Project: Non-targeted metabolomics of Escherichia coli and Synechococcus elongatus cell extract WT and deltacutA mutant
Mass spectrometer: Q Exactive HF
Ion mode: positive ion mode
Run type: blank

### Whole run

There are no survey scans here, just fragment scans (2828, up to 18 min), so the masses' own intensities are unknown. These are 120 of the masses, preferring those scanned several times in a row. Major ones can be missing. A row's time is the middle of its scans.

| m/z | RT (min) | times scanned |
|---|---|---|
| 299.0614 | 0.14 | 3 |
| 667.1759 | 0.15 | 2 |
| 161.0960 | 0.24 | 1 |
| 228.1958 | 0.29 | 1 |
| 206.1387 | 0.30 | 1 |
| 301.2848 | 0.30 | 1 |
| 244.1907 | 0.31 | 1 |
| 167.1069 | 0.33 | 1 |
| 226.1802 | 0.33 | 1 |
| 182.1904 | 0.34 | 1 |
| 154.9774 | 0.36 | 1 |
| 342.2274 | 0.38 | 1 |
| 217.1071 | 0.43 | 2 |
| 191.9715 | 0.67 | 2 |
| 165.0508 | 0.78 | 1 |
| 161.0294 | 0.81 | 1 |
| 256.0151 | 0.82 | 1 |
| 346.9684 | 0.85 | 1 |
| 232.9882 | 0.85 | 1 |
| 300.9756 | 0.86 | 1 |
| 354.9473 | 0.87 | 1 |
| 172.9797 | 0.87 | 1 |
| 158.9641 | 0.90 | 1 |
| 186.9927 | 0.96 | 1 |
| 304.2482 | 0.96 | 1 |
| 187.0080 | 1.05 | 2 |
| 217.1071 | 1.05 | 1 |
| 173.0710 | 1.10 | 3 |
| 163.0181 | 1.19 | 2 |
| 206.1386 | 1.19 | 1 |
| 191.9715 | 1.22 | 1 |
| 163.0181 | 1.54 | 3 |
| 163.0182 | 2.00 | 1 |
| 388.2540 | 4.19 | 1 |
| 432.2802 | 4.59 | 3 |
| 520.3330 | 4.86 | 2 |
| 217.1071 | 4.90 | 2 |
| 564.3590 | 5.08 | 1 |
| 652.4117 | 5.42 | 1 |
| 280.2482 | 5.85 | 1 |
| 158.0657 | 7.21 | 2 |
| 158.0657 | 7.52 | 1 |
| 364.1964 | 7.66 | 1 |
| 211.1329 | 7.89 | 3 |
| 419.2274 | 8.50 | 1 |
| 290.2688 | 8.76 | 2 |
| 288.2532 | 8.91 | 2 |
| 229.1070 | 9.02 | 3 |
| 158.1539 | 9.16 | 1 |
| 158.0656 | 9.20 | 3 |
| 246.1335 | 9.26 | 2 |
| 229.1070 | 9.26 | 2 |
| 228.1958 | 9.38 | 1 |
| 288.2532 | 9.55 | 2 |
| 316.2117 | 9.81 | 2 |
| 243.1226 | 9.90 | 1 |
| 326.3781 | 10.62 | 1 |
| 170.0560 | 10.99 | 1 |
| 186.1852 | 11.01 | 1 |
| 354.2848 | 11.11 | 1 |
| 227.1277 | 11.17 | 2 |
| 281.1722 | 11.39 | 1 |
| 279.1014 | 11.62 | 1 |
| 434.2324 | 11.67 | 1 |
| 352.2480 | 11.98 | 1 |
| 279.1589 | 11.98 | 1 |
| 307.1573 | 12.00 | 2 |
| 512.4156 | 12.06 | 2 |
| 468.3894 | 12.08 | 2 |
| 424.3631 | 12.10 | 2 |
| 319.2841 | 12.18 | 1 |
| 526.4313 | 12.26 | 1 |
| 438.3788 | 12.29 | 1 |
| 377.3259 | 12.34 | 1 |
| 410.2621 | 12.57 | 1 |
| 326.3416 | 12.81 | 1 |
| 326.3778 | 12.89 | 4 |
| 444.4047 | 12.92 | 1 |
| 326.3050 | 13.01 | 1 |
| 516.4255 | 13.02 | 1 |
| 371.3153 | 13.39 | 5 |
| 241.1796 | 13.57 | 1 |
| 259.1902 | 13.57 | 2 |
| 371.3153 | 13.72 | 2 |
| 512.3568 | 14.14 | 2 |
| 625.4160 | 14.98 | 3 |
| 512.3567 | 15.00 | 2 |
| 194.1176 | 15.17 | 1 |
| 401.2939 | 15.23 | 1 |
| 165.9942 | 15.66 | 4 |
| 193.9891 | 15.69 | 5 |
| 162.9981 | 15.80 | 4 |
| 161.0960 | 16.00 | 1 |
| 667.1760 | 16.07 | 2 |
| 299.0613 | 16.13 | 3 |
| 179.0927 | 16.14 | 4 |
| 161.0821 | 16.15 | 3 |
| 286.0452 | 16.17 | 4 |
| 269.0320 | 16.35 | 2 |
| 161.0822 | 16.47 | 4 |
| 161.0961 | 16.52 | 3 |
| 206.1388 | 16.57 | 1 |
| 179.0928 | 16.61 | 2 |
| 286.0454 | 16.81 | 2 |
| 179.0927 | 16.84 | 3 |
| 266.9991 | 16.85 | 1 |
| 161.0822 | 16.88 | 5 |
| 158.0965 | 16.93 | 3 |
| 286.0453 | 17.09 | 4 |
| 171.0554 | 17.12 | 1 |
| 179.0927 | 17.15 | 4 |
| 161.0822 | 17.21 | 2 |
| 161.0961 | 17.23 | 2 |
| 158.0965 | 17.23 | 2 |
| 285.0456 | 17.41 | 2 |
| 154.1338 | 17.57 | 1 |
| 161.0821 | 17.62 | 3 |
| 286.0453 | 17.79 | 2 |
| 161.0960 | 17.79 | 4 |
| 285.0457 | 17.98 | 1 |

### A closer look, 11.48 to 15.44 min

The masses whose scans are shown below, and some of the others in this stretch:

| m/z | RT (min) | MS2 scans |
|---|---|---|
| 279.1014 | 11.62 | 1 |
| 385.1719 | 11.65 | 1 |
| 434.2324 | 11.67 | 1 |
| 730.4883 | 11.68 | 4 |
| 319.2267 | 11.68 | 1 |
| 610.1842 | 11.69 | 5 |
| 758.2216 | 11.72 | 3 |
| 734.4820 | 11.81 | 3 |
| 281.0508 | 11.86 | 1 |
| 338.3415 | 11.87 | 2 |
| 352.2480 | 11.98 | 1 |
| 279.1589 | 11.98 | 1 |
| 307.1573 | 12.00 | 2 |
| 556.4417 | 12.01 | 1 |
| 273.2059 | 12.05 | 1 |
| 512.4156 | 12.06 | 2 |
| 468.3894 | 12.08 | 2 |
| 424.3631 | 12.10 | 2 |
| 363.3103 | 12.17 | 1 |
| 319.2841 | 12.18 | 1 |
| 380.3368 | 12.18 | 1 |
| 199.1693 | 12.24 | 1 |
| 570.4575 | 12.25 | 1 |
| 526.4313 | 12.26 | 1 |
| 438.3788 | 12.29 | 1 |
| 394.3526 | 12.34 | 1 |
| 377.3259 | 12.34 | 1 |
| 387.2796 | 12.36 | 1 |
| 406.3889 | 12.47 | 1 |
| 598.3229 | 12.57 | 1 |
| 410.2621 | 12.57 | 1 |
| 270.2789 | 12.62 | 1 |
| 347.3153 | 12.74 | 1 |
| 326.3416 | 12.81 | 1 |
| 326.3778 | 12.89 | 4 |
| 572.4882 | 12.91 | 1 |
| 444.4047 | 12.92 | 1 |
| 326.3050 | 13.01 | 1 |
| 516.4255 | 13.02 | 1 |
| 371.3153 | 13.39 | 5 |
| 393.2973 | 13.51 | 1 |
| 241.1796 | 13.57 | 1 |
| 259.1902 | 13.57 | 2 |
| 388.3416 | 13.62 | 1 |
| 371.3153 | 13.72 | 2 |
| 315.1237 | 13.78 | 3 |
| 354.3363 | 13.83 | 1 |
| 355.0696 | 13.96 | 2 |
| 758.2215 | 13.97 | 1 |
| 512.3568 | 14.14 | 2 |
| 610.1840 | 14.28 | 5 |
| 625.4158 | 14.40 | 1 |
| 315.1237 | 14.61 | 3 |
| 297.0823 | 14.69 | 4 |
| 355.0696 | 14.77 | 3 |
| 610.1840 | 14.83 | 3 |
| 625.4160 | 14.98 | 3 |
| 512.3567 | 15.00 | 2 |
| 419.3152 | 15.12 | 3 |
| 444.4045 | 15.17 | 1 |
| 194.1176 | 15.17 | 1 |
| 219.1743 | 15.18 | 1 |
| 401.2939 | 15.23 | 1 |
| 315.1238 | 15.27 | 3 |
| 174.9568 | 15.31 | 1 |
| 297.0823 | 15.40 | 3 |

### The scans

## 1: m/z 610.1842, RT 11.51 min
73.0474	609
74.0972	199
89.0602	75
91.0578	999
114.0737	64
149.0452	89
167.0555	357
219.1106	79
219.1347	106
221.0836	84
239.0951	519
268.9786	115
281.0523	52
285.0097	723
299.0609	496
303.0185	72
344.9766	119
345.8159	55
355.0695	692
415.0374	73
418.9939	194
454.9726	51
Likely siloxane background ion.

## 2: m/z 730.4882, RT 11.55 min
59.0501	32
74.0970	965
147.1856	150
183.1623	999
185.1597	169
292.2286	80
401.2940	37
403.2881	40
Tentative formulas, best first: C42H68NO9+, score 0.46. By mass alone: 74.0970 C4H12N+.

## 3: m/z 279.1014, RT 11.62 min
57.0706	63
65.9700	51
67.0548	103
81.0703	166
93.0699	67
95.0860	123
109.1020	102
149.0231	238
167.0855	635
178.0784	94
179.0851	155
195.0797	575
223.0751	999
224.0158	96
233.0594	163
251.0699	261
Likely formula C18H14O3 ([M+H]+, ion C18H15O3+).
Candidates, with the chance of each: 49% 2-ethoxy-3-phenylnaphthalene-1,4-dione, CCOC1=C(c2ccccc2)C(=O)c2ccccc2C1=O as [M+H]+; 7% 2-ethoxy-6-phenylnaphthalene-1,4-dione, CCOC1=CC(=O)c2cc(-c3ccccc3)ccc2C1=O as [M+H]+; 4% ethyl 2-[3-(2-hydroxyphenyl)prop-2-enoyl]benzoate, CCOC(=O)c1ccccc1C(=O)C=Cc1ccccc1O as [M+H-H2O]+; 3% CCOC1=C(c2ccccc2)C(=O)C(=O)c2ccccc21 as [M+H]+ (in silico); 37% none of these
Assigned peaks: 251.0699 C16H11O3+ (C2H4 lost); 233.0594 C16H9O2+ (C2H6O lost); 223.0751 C15H11O2+ (C3H4O lost); 179.0851 C14H11+ (C4H4O3 lost); 167.0855 C13H11+ (C5H4O3 lost); 149.0231 C8H5O3+ (C10H10 lost); 93.0699 C7H9+ (C11H6O3 lost); 81.0703 C6H9+ (C12H6O3 lost); 67.0548 C5H7+

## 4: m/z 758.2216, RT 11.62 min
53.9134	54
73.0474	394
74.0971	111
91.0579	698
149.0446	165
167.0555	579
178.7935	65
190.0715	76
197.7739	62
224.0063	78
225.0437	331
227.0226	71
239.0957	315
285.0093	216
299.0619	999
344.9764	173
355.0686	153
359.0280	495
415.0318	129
Likely siloxane background ion.

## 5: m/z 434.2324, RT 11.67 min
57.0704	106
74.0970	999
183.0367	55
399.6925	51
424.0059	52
Tentative formulas, best first: C27H32NO4+, score 0.65. The first would be C27H31NO4 as [M+H]+. Assuming C27H32NO4+: fragments: 74.0970 C4H12N+, 57.0704 C4H9+.

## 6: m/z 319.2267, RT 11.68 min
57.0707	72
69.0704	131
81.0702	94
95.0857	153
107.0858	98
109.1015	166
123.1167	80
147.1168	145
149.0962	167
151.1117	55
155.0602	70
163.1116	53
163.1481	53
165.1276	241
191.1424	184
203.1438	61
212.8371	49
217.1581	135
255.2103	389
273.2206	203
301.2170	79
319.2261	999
Likely formula C20H30O3 ([M+H]+, ion C20H31O3+). Class: Prenol lipids.
Candidates for C20H30O3 [M+H]+, with the chance of each: 35% Isosteviol, CC12CCC3C(CCC4C(C)(C(=O)O)CCCC34C)(CC1=O)C2; 18% Steviol, C=C1CC23CCC4C(C)(C(=O)O)CCCC4(C)C2CCC1(O)C3; 9% C=CC1(C)CCC2C(=C(O)CC3C(C)(C(=O)O)CCCC23C)C1; 4% 7alpha-Hydroxykaur-16-en-19-oic acid, C=C1CC23CC1CCC2C1(C)CCCC(C)(C(=O)O)C1CC3O; 4% CC(C)C1=CC2=C(O)CC3C(C)(C(=O)O)CCCC3(C)C2CC1; 30% none of these
Assigned peaks: 319.2261 C20H31O3+ precursor; 301.2170 C20H29O2+ (H2O lost); 255.2103 C19H27+ (CH2O2 + H2O lost); 203.1438 C14H19O+ (C6H12O2 lost); 165.1276 C11H17O+ (C9H14O2 lost); 163.1481 C12H19+ (C8H12O3 lost); 163.1116 C11H15O+ (C9H16O2 lost); 151.1117 C10H15O+ (C10H16O2 lost); 149.0962 C10H13O+ (C10H18O2 lost); 147.1168 C11H15+ (C9H16O3 lost); 123.1167 C9H15+ (C11H16O3 lost); 109.1015 C8H13+; 107.0858 C8H11+; 95.0857 C7H11+; 81.0702 C6H9+; 69.0704 C5H9+; 57.0707 C4H9+

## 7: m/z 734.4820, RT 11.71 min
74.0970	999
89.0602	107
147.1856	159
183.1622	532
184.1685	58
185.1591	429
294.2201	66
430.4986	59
By mass alone: 89.0602 C4H9O2+, 74.0970 C4H12N+.

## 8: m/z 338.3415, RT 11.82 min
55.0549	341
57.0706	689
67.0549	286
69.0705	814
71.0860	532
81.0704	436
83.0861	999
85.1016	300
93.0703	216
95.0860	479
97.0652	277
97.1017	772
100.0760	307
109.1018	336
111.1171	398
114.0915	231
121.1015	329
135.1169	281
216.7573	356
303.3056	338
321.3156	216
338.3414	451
Likely formula C22H43NO ([M+H]+, ion C22H44NO+).
Assigned peaks: 338.3414 C22H44NO+ precursor; 321.3156 C22H41O+ (NH3 lost); 303.3056 C22H39+ (H2O + NH3 lost); 135.1169 C10H15+; 121.1015 C9H13+; 114.0915 C6H12NO+; 111.1171 C8H15+; 109.1018 C8H13+; 100.0760 C5H10NO+; 97.1017 C7H13+; 97.0652 C6H9O+; 95.0860 C7H11+; 93.0703 C7H9+; 85.1016 C6H13+; 83.0861 C6H11+; 81.0704 C6H9+; 71.0860 C5H11+; 69.0705 C5H9+; 67.0549 C5H7+; 57.0706 C4H9+; 55.0549 C4H7+

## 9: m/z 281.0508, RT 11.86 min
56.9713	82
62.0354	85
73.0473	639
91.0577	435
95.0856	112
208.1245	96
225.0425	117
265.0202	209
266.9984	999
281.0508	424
Likely siloxane background ion.

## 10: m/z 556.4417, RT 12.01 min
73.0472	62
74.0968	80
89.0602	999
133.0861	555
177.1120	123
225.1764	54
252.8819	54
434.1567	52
[M+NH4]+ of C28H58O9; probably Octaethylene glycol monododecyl ether, CCCCCCCCCCCCOCCOCCOCCOCCOCCOCCOCCOCCO or a near isomer. Class: Organooxygen compounds.
Assigned peaks: 177.1120 C8H17O4+; 133.0861 C6H13O3+; 89.0602 C4H9O2+

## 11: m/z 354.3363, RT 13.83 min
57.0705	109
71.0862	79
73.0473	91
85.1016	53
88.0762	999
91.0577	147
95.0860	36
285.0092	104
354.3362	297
Likely formula C22H43NO2 ([M+H]+, ion C22H44NO2+).
Candidates for C22H43NO2 [M+H]+, with the chance of each: 27% 1-morpholin-4-yloctadecan-1-one, CCCCCCCCCCCCCCCCCC(=O)N1CCOCC1; 73% none of these
Assigned peaks: 354.3362 C22H44NO2+ precursor; 88.0762 C4H10NO+; 85.1016 C6H13+; 71.0862 C5H11+; 57.0705 C4H9+

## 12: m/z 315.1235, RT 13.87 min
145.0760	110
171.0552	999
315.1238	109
Likely formula C19H14N4O ([M+H]+, ion C19H15N4O+).
Candidates for C19H14N4O [M+H]+, with the chance of each: 27% 1,3-di(quinolin-6-yl)urea, O=C(Nc1ccc2ncccc2c1)Nc1ccc2ncccc2c1; 7% 1,3-di(quinolin-8-yl)urea, O=C(Nc1cccc2cccnc12)Nc1cccc2cccnc12; 4% 1,3-di(isoquinolin-5-yl)urea, O=C(Nc1cccc2cnccc12)Nc1cccc2cnccc12; 3% 1,3-di(quinolin-5-yl)urea, O=C(Nc1cccc2ncccc12)Nc1cccc2ncccc12; 59% none of these
Assigned peaks: 315.1238 C19H15N4O+ precursor; 171.0552 C10H7N2O+ (C9H8N2 lost); 145.0760 C9H9N2+ (C10H6N2O lost)

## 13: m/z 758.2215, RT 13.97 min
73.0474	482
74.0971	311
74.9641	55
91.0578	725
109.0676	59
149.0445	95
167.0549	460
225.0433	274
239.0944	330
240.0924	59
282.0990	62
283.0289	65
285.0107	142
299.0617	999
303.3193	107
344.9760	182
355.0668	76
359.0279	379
Likely siloxane background ion.

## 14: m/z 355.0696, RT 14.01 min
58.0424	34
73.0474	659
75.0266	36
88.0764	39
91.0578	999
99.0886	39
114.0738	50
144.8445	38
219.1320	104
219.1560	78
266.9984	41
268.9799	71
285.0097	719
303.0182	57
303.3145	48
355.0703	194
Likely siloxane background ion.

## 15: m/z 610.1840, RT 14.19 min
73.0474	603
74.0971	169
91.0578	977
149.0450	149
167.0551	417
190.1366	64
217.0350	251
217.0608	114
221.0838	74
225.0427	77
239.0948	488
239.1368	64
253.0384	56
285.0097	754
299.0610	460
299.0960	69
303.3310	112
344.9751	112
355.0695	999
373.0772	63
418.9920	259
Likely siloxane background ion.

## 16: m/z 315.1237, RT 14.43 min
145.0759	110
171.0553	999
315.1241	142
Likely formula C19H14N4O ([M+H]+, ion C19H15N4O+).
Candidates for C19H14N4O [M+H]+, with the chance of each: 27% 1,3-di(quinolin-6-yl)urea, O=C(Nc1ccc2ncccc2c1)Nc1ccc2ncccc2c1; 7% 1,3-di(quinolin-8-yl)urea, O=C(Nc1cccc2cccnc12)Nc1cccc2cccnc12; 4% 1,3-di(isoquinolin-5-yl)urea, O=C(Nc1cccc2cnccc12)Nc1cccc2cnccc12; 3% 1,3-di(quinolin-5-yl)urea, O=C(Nc1cccc2ncccc12)Nc1cccc2ncccc12; 59% none of these
Assigned peaks: 315.1241 C19H15N4O+ precursor; 171.0553 C10H7N2O+ (C9H8N2 lost); 145.0759 C9H9N2+ (C10H6N2O lost)

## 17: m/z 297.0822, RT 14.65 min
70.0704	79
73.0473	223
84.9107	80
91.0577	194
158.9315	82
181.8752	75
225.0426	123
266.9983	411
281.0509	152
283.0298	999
Likely iron adduct ion: FeC10H25O4S+.

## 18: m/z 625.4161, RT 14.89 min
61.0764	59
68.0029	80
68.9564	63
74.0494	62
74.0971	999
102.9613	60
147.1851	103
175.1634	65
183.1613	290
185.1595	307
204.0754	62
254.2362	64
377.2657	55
By mass alone: 74.0971 C4H12N+, 61.0764 C2H9N2+.

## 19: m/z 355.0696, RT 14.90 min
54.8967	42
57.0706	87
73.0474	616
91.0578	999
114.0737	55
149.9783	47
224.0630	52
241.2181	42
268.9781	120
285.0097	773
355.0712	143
Likely siloxane background ion.

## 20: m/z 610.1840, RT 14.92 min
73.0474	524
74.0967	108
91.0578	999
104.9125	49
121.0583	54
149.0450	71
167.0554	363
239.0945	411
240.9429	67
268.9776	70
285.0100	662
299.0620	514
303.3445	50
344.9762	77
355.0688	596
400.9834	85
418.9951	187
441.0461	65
Likely siloxane background ion.

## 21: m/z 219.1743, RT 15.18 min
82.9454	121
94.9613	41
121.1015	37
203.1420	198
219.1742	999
Ion formula probably C15H23O+. This spectrum alone may not be enough to confirm it.

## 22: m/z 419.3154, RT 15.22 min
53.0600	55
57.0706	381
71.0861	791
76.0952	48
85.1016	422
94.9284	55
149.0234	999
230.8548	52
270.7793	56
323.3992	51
Tentative formulas, best first: C26H43O4+, score 0.85. The first would be C26H42O4 as [M+H]+. Assuming C26H43O4+: assigned ions: 149.0234 C8H5O3+, 85.1016 C6H13+, 71.0861 C5H11+, 57.0706 C4H9+.

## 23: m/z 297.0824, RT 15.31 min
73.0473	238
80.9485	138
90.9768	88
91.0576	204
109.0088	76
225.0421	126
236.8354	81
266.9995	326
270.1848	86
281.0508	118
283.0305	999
Likely iron adduct ion: FeC10H25O4S+.

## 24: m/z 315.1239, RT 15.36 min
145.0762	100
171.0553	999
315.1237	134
Likely formula C19H14N4O ([M+H]+, ion C19H15N4O+).
Candidates for C19H14N4O [M+H]+, with the chance of each: 27% 1,3-di(quinolin-6-yl)urea, O=C(Nc1ccc2ncccc2c1)Nc1ccc2ncccc2c1; 7% 1,3-di(quinolin-8-yl)urea, O=C(Nc1cccc2cccnc12)Nc1cccc2cccnc12; 4% 1,3-di(isoquinolin-5-yl)urea, O=C(Nc1cccc2cnccc12)Nc1cccc2cnccc12; 3% 1,3-di(quinolin-5-yl)urea, O=C(Nc1cccc2ncccc12)Nc1cccc2ncccc12; 59% none of these
Assigned peaks: 315.1237 C19H15N4O+ precursor; 171.0553 C10H7N2O+ (C9H8N2 lost); 145.0762 C9H9N2+ (C10H6N2O lost)

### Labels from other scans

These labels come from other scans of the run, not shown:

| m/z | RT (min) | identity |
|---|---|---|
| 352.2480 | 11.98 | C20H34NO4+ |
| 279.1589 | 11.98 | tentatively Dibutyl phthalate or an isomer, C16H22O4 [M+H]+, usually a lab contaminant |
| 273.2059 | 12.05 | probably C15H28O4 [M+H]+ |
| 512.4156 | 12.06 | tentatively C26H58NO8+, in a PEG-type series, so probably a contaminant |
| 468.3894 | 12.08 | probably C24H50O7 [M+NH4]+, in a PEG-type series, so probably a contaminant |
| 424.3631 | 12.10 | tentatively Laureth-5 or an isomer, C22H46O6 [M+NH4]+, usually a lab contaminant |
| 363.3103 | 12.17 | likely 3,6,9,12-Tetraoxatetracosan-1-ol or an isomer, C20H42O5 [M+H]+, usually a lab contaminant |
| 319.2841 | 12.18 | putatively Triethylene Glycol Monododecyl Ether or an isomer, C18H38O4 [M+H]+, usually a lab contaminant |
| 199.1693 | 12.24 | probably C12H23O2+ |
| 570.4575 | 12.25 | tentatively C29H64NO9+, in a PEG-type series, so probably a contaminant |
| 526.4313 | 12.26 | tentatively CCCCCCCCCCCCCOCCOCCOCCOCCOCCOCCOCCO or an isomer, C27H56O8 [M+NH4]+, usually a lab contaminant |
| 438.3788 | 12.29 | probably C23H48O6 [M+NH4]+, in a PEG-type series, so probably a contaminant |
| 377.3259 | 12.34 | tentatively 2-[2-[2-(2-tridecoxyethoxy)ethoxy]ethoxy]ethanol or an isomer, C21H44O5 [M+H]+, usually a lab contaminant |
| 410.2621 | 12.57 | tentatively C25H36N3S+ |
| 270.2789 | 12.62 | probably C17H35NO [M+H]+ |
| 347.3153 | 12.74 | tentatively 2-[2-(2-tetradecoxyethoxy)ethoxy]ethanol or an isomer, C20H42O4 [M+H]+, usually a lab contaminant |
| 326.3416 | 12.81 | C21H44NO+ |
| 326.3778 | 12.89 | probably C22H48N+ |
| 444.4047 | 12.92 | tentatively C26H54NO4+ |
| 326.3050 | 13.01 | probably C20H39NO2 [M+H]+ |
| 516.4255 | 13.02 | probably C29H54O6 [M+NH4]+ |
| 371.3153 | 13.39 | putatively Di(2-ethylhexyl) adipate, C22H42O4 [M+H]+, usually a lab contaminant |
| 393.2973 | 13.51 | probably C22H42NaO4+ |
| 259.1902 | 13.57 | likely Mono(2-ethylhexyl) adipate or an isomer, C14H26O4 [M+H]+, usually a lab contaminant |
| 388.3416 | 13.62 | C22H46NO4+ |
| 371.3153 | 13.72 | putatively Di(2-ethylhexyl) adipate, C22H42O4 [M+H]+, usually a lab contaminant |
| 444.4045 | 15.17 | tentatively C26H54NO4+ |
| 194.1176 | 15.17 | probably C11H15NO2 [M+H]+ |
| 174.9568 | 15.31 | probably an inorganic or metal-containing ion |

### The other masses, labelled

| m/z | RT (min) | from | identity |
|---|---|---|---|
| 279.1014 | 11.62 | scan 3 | probably C18H14O3 [M+H]+ |
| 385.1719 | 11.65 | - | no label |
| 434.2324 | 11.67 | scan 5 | no label |
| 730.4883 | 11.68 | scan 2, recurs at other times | no label (perhaps background, or a peak's tail) |
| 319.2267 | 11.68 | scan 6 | probably C20H30O3 [M+H]+ |
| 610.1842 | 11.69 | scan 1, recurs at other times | probably a siloxane background ion (perhaps background, or a peak's tail) |
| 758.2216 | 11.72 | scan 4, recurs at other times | probably a siloxane background ion (perhaps background, or a peak's tail) |
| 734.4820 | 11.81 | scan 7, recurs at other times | no label (perhaps background, or a peak's tail) |
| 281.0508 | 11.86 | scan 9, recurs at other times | probably a siloxane background ion (perhaps background, or a peak's tail) |
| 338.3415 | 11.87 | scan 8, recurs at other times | probably C22H43NO [M+H]+ (perhaps background, or a peak's tail) |
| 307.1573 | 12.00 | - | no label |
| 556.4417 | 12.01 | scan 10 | likely Octaethylene glycol monododecyl ether or an isomer, C28H58O9 [M+NH4]+, usually a lab contaminant |
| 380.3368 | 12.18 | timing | probably [M+NH4]+ of the molecule that gives 363.3103 (likely 3,6,9,12-Tetraoxatetracosan-1-ol or an isomer), usually a lab contaminant |
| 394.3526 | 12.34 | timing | probably [M+NH4]+ of the molecule that gives 377.3259 (C21H44O5), usually a lab contaminant |
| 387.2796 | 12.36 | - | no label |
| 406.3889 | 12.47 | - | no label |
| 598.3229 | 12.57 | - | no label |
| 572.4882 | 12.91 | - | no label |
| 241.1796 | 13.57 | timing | probably [M+H-H2O]+ of the molecule that gives 259.1902 (likely Mono(2-ethylhexyl) adipate or an isomer), usually a lab contaminant |
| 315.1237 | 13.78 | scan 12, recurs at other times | probably C19H14N4O [M+H]+ (perhaps background, or a peak's tail) |
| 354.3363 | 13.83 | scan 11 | probably C22H43NO2 [M+H]+ |
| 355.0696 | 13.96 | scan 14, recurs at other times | probably a siloxane background ion (perhaps background, or a peak's tail) |
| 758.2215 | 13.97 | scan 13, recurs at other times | probably a siloxane background ion (perhaps background, or a peak's tail) |
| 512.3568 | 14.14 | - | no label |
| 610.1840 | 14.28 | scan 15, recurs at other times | probably a siloxane background ion (perhaps background, or a peak's tail) |
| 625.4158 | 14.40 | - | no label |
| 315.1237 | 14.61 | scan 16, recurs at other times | probably C19H14N4O [M+H]+ (perhaps background, or a peak's tail) |
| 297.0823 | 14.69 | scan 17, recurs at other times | probably an iron adduct ion (perhaps background, or a peak's tail) |
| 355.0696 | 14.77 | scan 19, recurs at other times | probably a siloxane background ion (perhaps background, or a peak's tail) |
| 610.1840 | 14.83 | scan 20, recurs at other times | probably a siloxane background ion (perhaps background, or a peak's tail) |
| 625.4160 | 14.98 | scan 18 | no label |
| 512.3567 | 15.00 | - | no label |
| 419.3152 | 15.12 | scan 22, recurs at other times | no label (perhaps background, or a peak's tail) |
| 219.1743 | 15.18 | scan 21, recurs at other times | tentatively C15H23O+ (perhaps background, or a peak's tail) |
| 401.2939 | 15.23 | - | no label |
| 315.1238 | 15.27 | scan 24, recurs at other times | probably C19H14N4O [M+H]+ (perhaps background, or a peak's tail) |
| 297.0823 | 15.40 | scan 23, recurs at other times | probably an iron adduct ion (perhaps background, or a peak's tail) |

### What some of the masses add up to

- At 12.17 min, 2 masses probably come from one molecule, likely 3,6,9,12-Tetraoxatetracosan-1-ol or an isomer (C20H42O5), usually a lab contaminant: 363.3103 [M+H]+ and 380.3368 [M+NH4]+.
- At 12.34 min, 2 masses probably come from one molecule, tentatively 2-[2-[2-(2-tridecoxyethoxy)ethoxy]ethoxy]ethanol or an isomer (C21H44O5), usually a lab contaminant: 377.3259 [M+H]+ and 394.3526 [M+NH4]+.
- At 13.57 min, 2 masses probably come from one molecule, likely Mono(2-ethylhexyl) adipate or an isomer (C14H26O4), usually a lab contaminant: 259.1902 [M+H]+ and 241.1796 [M+H-H2O]+.